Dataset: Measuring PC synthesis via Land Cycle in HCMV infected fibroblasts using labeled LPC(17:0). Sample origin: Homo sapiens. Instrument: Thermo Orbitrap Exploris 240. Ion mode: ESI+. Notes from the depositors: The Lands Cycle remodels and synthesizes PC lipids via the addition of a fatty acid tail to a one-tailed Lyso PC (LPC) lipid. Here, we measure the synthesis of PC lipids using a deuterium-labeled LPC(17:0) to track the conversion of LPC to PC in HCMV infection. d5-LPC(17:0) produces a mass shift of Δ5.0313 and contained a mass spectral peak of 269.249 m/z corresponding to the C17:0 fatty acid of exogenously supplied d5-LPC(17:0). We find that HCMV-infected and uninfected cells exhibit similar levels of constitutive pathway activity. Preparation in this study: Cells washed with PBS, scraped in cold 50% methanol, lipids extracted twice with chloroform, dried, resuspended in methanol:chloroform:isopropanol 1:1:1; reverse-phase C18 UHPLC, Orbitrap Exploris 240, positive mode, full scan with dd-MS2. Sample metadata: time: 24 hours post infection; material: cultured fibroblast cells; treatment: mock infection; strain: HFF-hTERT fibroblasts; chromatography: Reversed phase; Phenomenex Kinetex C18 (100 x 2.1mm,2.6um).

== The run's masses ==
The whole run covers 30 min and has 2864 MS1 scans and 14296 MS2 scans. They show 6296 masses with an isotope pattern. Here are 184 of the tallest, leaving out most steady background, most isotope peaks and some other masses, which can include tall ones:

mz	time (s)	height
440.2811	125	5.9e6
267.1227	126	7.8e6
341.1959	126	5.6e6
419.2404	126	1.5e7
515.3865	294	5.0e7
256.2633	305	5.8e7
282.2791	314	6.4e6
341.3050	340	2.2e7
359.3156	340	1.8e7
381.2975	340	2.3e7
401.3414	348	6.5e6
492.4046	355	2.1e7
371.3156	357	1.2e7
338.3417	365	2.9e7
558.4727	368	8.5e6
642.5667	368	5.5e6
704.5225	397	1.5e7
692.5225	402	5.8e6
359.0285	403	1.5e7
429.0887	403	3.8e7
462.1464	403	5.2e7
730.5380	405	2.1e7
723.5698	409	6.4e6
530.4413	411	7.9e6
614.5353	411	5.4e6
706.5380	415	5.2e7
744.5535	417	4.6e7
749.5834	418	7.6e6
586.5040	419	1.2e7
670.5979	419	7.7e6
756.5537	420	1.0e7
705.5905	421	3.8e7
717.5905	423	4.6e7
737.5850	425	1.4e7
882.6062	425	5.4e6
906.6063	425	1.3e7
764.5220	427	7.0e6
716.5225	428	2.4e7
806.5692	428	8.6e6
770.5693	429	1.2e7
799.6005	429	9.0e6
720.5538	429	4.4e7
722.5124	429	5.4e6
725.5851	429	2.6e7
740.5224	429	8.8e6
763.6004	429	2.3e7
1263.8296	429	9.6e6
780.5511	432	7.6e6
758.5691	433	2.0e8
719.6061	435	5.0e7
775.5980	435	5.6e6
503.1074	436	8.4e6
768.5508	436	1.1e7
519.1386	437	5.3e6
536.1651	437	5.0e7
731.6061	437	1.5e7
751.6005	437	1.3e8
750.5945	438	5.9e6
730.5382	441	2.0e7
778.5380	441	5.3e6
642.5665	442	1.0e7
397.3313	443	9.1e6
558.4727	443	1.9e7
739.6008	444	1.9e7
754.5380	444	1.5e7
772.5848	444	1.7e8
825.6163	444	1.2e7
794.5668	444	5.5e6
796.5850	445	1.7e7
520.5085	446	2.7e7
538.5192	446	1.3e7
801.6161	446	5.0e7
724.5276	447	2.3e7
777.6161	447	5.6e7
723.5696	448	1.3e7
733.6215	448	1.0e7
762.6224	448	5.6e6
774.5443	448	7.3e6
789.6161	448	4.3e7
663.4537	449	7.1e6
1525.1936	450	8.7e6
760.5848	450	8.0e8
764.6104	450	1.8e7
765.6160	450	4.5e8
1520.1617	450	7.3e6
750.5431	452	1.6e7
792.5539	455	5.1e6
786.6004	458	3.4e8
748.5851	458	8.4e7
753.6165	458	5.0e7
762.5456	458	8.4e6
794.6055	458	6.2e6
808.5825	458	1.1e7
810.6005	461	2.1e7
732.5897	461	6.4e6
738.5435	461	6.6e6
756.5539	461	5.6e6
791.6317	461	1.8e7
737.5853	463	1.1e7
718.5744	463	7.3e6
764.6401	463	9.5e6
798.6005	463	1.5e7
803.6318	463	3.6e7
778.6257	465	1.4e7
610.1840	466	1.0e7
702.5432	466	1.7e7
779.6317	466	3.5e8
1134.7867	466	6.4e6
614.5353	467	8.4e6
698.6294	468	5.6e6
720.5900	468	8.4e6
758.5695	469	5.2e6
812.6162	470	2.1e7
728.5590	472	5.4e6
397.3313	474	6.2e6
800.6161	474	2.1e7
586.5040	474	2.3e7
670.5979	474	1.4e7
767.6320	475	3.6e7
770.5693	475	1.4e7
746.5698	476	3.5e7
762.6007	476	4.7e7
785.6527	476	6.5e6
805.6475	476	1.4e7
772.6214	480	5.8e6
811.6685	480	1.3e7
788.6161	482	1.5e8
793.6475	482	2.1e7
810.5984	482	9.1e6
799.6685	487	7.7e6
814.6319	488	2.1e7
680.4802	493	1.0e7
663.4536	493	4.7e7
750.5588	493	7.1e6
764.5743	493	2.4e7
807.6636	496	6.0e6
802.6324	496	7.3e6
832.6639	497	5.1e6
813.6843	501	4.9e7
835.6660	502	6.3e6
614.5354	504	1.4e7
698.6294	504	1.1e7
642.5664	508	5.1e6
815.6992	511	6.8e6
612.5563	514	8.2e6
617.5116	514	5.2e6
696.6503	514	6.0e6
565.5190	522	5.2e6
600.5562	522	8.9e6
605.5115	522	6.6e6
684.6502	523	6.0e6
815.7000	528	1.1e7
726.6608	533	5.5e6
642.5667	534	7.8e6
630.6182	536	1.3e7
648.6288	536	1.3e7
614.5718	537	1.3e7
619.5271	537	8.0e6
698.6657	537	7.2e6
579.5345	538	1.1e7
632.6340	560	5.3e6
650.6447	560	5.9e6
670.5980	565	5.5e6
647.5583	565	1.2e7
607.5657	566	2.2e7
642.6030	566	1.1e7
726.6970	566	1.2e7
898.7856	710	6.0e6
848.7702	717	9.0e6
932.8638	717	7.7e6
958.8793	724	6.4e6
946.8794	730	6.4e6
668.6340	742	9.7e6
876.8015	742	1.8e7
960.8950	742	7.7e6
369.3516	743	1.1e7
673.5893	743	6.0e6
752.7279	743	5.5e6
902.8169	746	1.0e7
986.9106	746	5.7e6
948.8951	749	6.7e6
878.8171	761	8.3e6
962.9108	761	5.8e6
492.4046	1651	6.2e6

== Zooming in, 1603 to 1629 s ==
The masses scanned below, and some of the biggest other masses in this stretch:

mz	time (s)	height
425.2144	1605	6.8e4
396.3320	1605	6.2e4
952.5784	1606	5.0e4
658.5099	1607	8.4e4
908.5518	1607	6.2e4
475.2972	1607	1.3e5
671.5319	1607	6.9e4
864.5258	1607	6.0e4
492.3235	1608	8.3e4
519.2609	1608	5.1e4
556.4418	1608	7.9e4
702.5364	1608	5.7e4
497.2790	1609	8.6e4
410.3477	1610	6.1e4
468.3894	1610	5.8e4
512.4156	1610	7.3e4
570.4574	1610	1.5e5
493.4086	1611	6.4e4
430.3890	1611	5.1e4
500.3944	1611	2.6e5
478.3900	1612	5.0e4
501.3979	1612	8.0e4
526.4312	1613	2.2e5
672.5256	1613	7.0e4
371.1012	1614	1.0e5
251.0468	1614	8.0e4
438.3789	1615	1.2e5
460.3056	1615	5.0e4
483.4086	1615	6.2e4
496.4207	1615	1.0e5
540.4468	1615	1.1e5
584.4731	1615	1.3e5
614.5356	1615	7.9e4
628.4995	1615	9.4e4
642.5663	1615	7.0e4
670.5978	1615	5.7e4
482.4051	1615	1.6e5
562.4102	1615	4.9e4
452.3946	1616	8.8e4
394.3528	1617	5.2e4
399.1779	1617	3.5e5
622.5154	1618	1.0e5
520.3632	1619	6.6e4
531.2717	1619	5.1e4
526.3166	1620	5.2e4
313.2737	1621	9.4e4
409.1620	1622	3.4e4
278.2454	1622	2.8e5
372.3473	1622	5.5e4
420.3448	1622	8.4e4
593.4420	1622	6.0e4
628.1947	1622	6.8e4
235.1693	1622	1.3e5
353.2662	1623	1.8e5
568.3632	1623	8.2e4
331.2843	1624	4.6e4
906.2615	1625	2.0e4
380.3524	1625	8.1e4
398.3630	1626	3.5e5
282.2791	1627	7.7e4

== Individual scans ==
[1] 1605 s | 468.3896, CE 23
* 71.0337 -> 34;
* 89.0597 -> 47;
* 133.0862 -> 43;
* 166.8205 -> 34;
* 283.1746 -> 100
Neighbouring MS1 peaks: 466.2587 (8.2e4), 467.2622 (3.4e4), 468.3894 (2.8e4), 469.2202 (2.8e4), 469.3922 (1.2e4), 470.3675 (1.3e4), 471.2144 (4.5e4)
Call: Tentatively Hexaethylene glycol monododecyl ether, CCCCCCCCCCCCOCCOCCOCCOCCOCCOCCO or a related isomer (C24H50O7, [M+NH4]+). Estimated probability 0.51. Class: Organooxygen compounds.
Candidates for C24H50O7 [M+NH4]+, with the chance of each: Hexaethylene glycol monododecyl ether, CCCCCCCCCCCCOCCOCCOCCOCCOCCOCCO 40%; CC(C)CC(C)CC(CC(C)C)OCCOCCOCCOCCOCCOCCO 3%; something else 57%
Annotated peaks: m/z 283.1746 C12H27O7+

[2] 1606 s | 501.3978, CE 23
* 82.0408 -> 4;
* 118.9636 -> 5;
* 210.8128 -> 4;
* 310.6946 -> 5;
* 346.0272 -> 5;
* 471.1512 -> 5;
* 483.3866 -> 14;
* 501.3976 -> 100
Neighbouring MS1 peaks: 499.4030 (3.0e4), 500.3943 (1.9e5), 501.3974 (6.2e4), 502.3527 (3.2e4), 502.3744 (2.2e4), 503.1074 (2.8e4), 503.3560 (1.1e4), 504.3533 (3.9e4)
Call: Best ion formula, uncertain: C28H54NO6+. What was isolated is the M+1 isotope of that ion.

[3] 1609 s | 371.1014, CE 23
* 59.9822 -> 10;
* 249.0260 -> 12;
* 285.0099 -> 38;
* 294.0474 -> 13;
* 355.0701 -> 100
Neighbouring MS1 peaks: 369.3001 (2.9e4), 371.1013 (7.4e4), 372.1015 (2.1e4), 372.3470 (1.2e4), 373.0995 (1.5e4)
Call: Reads as siloxane background ion. A better scan would help confirm this. Estimated probability 0.93.

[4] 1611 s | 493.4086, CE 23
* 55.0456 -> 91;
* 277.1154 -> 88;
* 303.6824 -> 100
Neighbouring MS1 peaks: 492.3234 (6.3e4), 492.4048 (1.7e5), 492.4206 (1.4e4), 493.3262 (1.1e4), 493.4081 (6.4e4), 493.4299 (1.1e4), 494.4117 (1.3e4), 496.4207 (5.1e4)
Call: Best ion formula, uncertain: C30H54NO4+. What was isolated is the M+1 isotope of that ion.

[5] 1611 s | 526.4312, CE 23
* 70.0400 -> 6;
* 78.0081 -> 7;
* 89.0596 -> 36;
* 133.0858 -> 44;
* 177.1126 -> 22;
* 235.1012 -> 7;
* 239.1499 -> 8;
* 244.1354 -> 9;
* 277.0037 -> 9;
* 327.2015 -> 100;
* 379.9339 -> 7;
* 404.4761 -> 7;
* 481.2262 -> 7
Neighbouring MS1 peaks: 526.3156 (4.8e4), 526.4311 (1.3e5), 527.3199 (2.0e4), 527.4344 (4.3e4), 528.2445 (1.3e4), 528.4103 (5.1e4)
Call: Ion C27H60NO8+, likely [M+NH4]+ of C27H56O8; structure open. Estimated probability 0.87.
Annotated peaks: m/z 327.2015 C14H31O8+

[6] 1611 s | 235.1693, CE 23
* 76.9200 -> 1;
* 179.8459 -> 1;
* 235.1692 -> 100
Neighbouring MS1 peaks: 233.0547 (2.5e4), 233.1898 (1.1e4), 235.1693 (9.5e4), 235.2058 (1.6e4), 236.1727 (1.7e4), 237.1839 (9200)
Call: Best ion formula, uncertain: C15H23O2+. A better scan would help confirm this.

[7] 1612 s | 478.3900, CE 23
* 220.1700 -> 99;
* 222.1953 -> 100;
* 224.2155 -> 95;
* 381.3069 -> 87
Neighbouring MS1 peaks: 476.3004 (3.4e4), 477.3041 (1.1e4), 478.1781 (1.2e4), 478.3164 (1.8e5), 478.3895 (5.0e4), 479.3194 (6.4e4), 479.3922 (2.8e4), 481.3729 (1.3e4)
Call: Best ion formula, uncertain: C29H52NO4+. A better scan would help confirm this. The spectrum may be mixed.

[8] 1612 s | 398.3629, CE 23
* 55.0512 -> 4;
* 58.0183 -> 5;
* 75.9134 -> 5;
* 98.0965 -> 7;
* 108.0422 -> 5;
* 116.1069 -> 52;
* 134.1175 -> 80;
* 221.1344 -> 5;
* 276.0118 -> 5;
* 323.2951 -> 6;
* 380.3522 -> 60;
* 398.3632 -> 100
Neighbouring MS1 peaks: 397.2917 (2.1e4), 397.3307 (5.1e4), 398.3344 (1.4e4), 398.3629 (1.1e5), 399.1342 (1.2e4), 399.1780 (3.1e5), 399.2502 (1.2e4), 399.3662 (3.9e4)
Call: A weak lead: FA 18:1 amide of diisopropanolamine, C24H47NO3, [M+H]+. Estimated probability 0.62.
Annotated peaks: m/z 98.0965 C6H12N+; m/z 116.1069 C6H14NO+; m/z 134.1175 C6H16NO2+; m/z 323.2951 C21H39O2+ (C3H9NO lost); m/z 380.3522 C24H46NO2+ (H2O lost); m/z 398.3632 C24H48NO3+ (precursor)

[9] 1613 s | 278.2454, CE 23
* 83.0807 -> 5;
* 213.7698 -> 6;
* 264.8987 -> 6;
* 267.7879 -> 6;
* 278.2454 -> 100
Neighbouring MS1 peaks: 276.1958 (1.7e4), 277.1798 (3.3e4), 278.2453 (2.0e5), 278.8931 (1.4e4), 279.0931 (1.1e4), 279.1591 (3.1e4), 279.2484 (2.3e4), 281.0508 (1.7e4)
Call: Best ion formula, uncertain: C16H33NNaO+. This ion alone may not settle the call.

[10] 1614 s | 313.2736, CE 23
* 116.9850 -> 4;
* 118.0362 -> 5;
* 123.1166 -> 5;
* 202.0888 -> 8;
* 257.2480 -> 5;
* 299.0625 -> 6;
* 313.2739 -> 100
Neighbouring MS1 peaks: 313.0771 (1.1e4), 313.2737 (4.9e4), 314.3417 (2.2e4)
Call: Composition C19H37O3+; not identified further. A better scan would help confirm this.

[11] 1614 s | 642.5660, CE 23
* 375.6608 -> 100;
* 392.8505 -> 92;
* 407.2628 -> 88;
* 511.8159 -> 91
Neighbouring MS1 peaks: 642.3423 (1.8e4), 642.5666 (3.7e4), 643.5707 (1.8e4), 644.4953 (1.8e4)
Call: Reads as inorganic or metal-containing ion. Estimated probability 0.65.

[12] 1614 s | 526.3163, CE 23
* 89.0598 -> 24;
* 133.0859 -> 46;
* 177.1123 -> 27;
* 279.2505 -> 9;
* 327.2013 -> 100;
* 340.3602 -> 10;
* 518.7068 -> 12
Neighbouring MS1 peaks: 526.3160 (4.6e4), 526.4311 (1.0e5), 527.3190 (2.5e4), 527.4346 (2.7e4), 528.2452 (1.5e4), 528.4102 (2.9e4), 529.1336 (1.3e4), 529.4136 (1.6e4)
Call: No confident formula. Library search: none. The spectrum may be mixed.

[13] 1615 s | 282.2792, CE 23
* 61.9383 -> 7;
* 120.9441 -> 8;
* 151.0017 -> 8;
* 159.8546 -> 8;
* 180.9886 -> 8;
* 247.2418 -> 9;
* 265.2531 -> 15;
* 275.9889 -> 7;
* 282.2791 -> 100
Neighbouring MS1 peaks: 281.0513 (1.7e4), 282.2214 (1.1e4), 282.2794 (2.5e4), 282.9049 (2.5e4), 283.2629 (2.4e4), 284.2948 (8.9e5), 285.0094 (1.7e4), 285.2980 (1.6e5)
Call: Composition C18H36NO+; not identified further. The spectrum may be mixed.

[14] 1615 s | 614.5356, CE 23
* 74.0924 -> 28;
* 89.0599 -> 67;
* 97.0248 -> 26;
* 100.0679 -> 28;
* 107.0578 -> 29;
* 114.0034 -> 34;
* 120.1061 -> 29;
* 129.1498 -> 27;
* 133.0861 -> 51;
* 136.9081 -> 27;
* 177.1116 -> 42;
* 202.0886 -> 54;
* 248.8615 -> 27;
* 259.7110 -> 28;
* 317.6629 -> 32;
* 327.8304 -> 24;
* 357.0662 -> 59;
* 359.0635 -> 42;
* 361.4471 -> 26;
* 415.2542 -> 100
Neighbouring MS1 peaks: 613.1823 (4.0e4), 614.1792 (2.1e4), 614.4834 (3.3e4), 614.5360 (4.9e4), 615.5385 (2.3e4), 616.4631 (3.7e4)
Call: Best ion formula, uncertain: C36H72NO6+. A better scan would help confirm this. Some main peaks are unassigned, so the spectrum may be mixed. The spectrum may be mixed.

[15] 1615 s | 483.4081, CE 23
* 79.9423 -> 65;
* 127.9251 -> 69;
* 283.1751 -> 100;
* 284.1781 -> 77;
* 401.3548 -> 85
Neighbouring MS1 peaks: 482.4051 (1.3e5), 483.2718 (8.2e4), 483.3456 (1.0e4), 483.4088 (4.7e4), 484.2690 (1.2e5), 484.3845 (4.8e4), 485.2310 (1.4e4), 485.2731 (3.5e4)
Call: Best ion formula, uncertain: C25H56NO7+. What was isolated is the M+1 isotope of that ion. The spectrum may be mixed.

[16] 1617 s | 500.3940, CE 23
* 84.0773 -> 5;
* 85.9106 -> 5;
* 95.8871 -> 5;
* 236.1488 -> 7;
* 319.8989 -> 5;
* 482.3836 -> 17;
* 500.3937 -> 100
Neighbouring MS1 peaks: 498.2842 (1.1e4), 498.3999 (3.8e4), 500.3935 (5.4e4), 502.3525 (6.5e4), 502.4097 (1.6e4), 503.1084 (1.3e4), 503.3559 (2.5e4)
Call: Best ion formula, uncertain: C28H54NO6+. Estimated probability 0.62.
Annotated peaks: m/z 236.1488 C10H22NO5+; m/z 482.3836 C28H52NO5+ (H2O lost); m/z 500.3937 C28H54NO6+ (precursor)

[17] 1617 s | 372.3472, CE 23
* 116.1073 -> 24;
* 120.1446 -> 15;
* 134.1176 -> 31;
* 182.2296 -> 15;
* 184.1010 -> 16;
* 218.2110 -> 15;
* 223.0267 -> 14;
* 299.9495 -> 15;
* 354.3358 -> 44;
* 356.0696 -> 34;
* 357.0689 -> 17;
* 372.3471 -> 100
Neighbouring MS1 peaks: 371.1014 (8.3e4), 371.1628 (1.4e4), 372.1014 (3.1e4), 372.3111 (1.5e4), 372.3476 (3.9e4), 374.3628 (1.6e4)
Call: Composition C22H46NO3+; not identified further. A better scan would help confirm this. The spectrum may be mixed.

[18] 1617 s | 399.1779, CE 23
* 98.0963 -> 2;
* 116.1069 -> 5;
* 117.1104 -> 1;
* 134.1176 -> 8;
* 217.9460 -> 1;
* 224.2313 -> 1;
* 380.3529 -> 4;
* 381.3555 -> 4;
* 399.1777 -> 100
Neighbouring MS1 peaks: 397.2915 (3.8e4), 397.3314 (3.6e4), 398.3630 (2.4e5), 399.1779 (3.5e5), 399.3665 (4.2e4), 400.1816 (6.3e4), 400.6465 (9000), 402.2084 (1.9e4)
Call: No confident formula. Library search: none.

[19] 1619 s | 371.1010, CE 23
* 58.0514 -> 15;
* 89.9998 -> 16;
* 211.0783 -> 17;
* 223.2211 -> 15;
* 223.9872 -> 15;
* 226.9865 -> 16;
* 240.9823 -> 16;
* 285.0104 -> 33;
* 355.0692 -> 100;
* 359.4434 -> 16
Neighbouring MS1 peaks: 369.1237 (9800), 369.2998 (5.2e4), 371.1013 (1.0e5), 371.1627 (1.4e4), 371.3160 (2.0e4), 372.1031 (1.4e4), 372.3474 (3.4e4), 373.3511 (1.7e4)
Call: Reads as siloxane background ion. A better scan would help confirm this. Estimated probability 0.93.

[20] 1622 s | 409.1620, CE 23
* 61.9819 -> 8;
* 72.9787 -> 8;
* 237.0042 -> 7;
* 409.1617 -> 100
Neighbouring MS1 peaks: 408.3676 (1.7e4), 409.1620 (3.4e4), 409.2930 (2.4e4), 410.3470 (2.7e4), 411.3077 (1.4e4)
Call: Best ion formula, uncertain: C22H26NaO6+. This ion alone may not settle the call.

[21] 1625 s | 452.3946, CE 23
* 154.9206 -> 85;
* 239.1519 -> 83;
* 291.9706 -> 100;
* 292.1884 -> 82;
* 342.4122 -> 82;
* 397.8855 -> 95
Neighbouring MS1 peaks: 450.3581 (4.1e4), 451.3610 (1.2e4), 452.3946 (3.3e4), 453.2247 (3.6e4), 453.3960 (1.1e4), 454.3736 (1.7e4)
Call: Best ion formula, uncertain: C24H54NO6+. A better scan would help confirm this. Some main peaks are unassigned, so the spectrum may be mixed.

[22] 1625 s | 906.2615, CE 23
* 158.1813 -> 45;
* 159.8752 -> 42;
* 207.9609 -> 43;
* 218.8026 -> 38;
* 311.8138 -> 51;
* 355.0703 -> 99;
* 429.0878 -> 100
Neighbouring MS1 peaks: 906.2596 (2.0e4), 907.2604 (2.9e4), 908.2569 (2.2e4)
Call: Reads as siloxane background ion. A better scan would help confirm this. Estimated probability 0.93.

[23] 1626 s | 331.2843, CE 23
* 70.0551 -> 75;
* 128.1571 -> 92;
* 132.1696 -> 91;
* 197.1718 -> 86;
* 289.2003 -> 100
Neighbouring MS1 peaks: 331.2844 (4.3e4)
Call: Composition C19H39O4+; not identified further. This ion alone may not settle the call. Some main peaks are unassigned, so the spectrum may be mixed.

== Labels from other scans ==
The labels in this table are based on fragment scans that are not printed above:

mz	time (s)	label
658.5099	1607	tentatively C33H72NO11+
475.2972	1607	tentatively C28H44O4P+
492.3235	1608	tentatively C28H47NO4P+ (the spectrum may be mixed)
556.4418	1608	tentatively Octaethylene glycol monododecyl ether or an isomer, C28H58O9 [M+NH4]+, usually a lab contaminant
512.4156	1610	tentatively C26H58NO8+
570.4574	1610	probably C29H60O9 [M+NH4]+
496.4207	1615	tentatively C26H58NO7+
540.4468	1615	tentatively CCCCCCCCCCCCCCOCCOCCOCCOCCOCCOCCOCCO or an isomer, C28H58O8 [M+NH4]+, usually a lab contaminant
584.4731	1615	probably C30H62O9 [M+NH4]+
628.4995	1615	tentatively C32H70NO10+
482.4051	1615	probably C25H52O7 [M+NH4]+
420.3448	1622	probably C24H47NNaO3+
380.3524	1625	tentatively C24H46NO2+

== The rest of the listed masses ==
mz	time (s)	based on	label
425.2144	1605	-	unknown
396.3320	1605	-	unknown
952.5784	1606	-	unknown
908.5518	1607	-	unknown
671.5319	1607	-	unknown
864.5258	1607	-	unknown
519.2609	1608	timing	probably [M+2Na-H]+ of the molecule that gives 475.2972 (tentatively C28H43O4P)
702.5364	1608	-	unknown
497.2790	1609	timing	probably [M+Na]+ of the molecule that gives 475.2972 (tentatively C28H43O4P)
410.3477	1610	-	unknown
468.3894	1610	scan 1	tentatively Hexaethylene glycol monododecyl ether or an isomer, C24H50O7 [M+NH4]+, usually a lab contaminant
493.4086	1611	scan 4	perhaps an isotope peak of C30H54NO4+
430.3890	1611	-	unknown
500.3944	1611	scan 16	tentatively C28H54NO6+
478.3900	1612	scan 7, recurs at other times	tentatively C29H52NO4+ (the spectrum may be mixed) (perhaps background, or a peak's tail)
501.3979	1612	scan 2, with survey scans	probably an isotope peak of 500.3944
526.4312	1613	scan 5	probably C27H56O8 [M+NH4]+
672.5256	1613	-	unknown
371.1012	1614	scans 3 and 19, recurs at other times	probably a siloxane background ion (perhaps background, or a peak's tail)
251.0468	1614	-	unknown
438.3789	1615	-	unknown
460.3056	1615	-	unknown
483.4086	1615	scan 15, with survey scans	probably an isotope peak of 482.4051
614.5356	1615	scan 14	tentatively C36H72NO6+ (the spectrum may be mixed)
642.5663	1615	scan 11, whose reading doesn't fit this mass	unknown
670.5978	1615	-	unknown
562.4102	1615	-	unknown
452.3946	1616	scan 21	tentatively C24H54NO6+ (the spectrum may be mixed)
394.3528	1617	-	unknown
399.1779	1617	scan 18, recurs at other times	unknown (perhaps background, or a peak's tail)
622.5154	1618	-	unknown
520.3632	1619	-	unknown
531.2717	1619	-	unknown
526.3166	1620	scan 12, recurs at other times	unknown (perhaps background, or a peak's tail)
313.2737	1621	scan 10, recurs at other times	probably C19H37O3+ (perhaps background, or a peak's tail)
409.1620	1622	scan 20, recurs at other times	tentatively C22H26NaO6+ (perhaps background, or a peak's tail)
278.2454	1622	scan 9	tentatively C16H33NNaO+
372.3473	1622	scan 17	probably C22H46NO3+ (the spectrum may be mixed)
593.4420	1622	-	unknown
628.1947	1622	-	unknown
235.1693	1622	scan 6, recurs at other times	tentatively C15H23O2+ (perhaps background, or a peak's tail)
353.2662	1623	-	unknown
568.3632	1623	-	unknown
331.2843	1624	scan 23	probably C19H39O4+ (the spectrum may be mixed)
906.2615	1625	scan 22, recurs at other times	probably a siloxane background ion (perhaps background, or a peak's tail)
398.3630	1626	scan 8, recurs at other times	tentatively FA 18:1 amide of diisopropanolamine, C24H47NO3 [M+H]+, usually a lab contaminant (perhaps background, or a peak's tail)
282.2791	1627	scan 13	probably C18H36NO+ (the spectrum may be mixed)

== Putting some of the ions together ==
- At 1607 s, 3 masses probably come from one molecule, C28H43O4P: 475.2972 [M+H]+, 497.2790 [M+Na]+ and 519.2609 [M+2Na-H]+.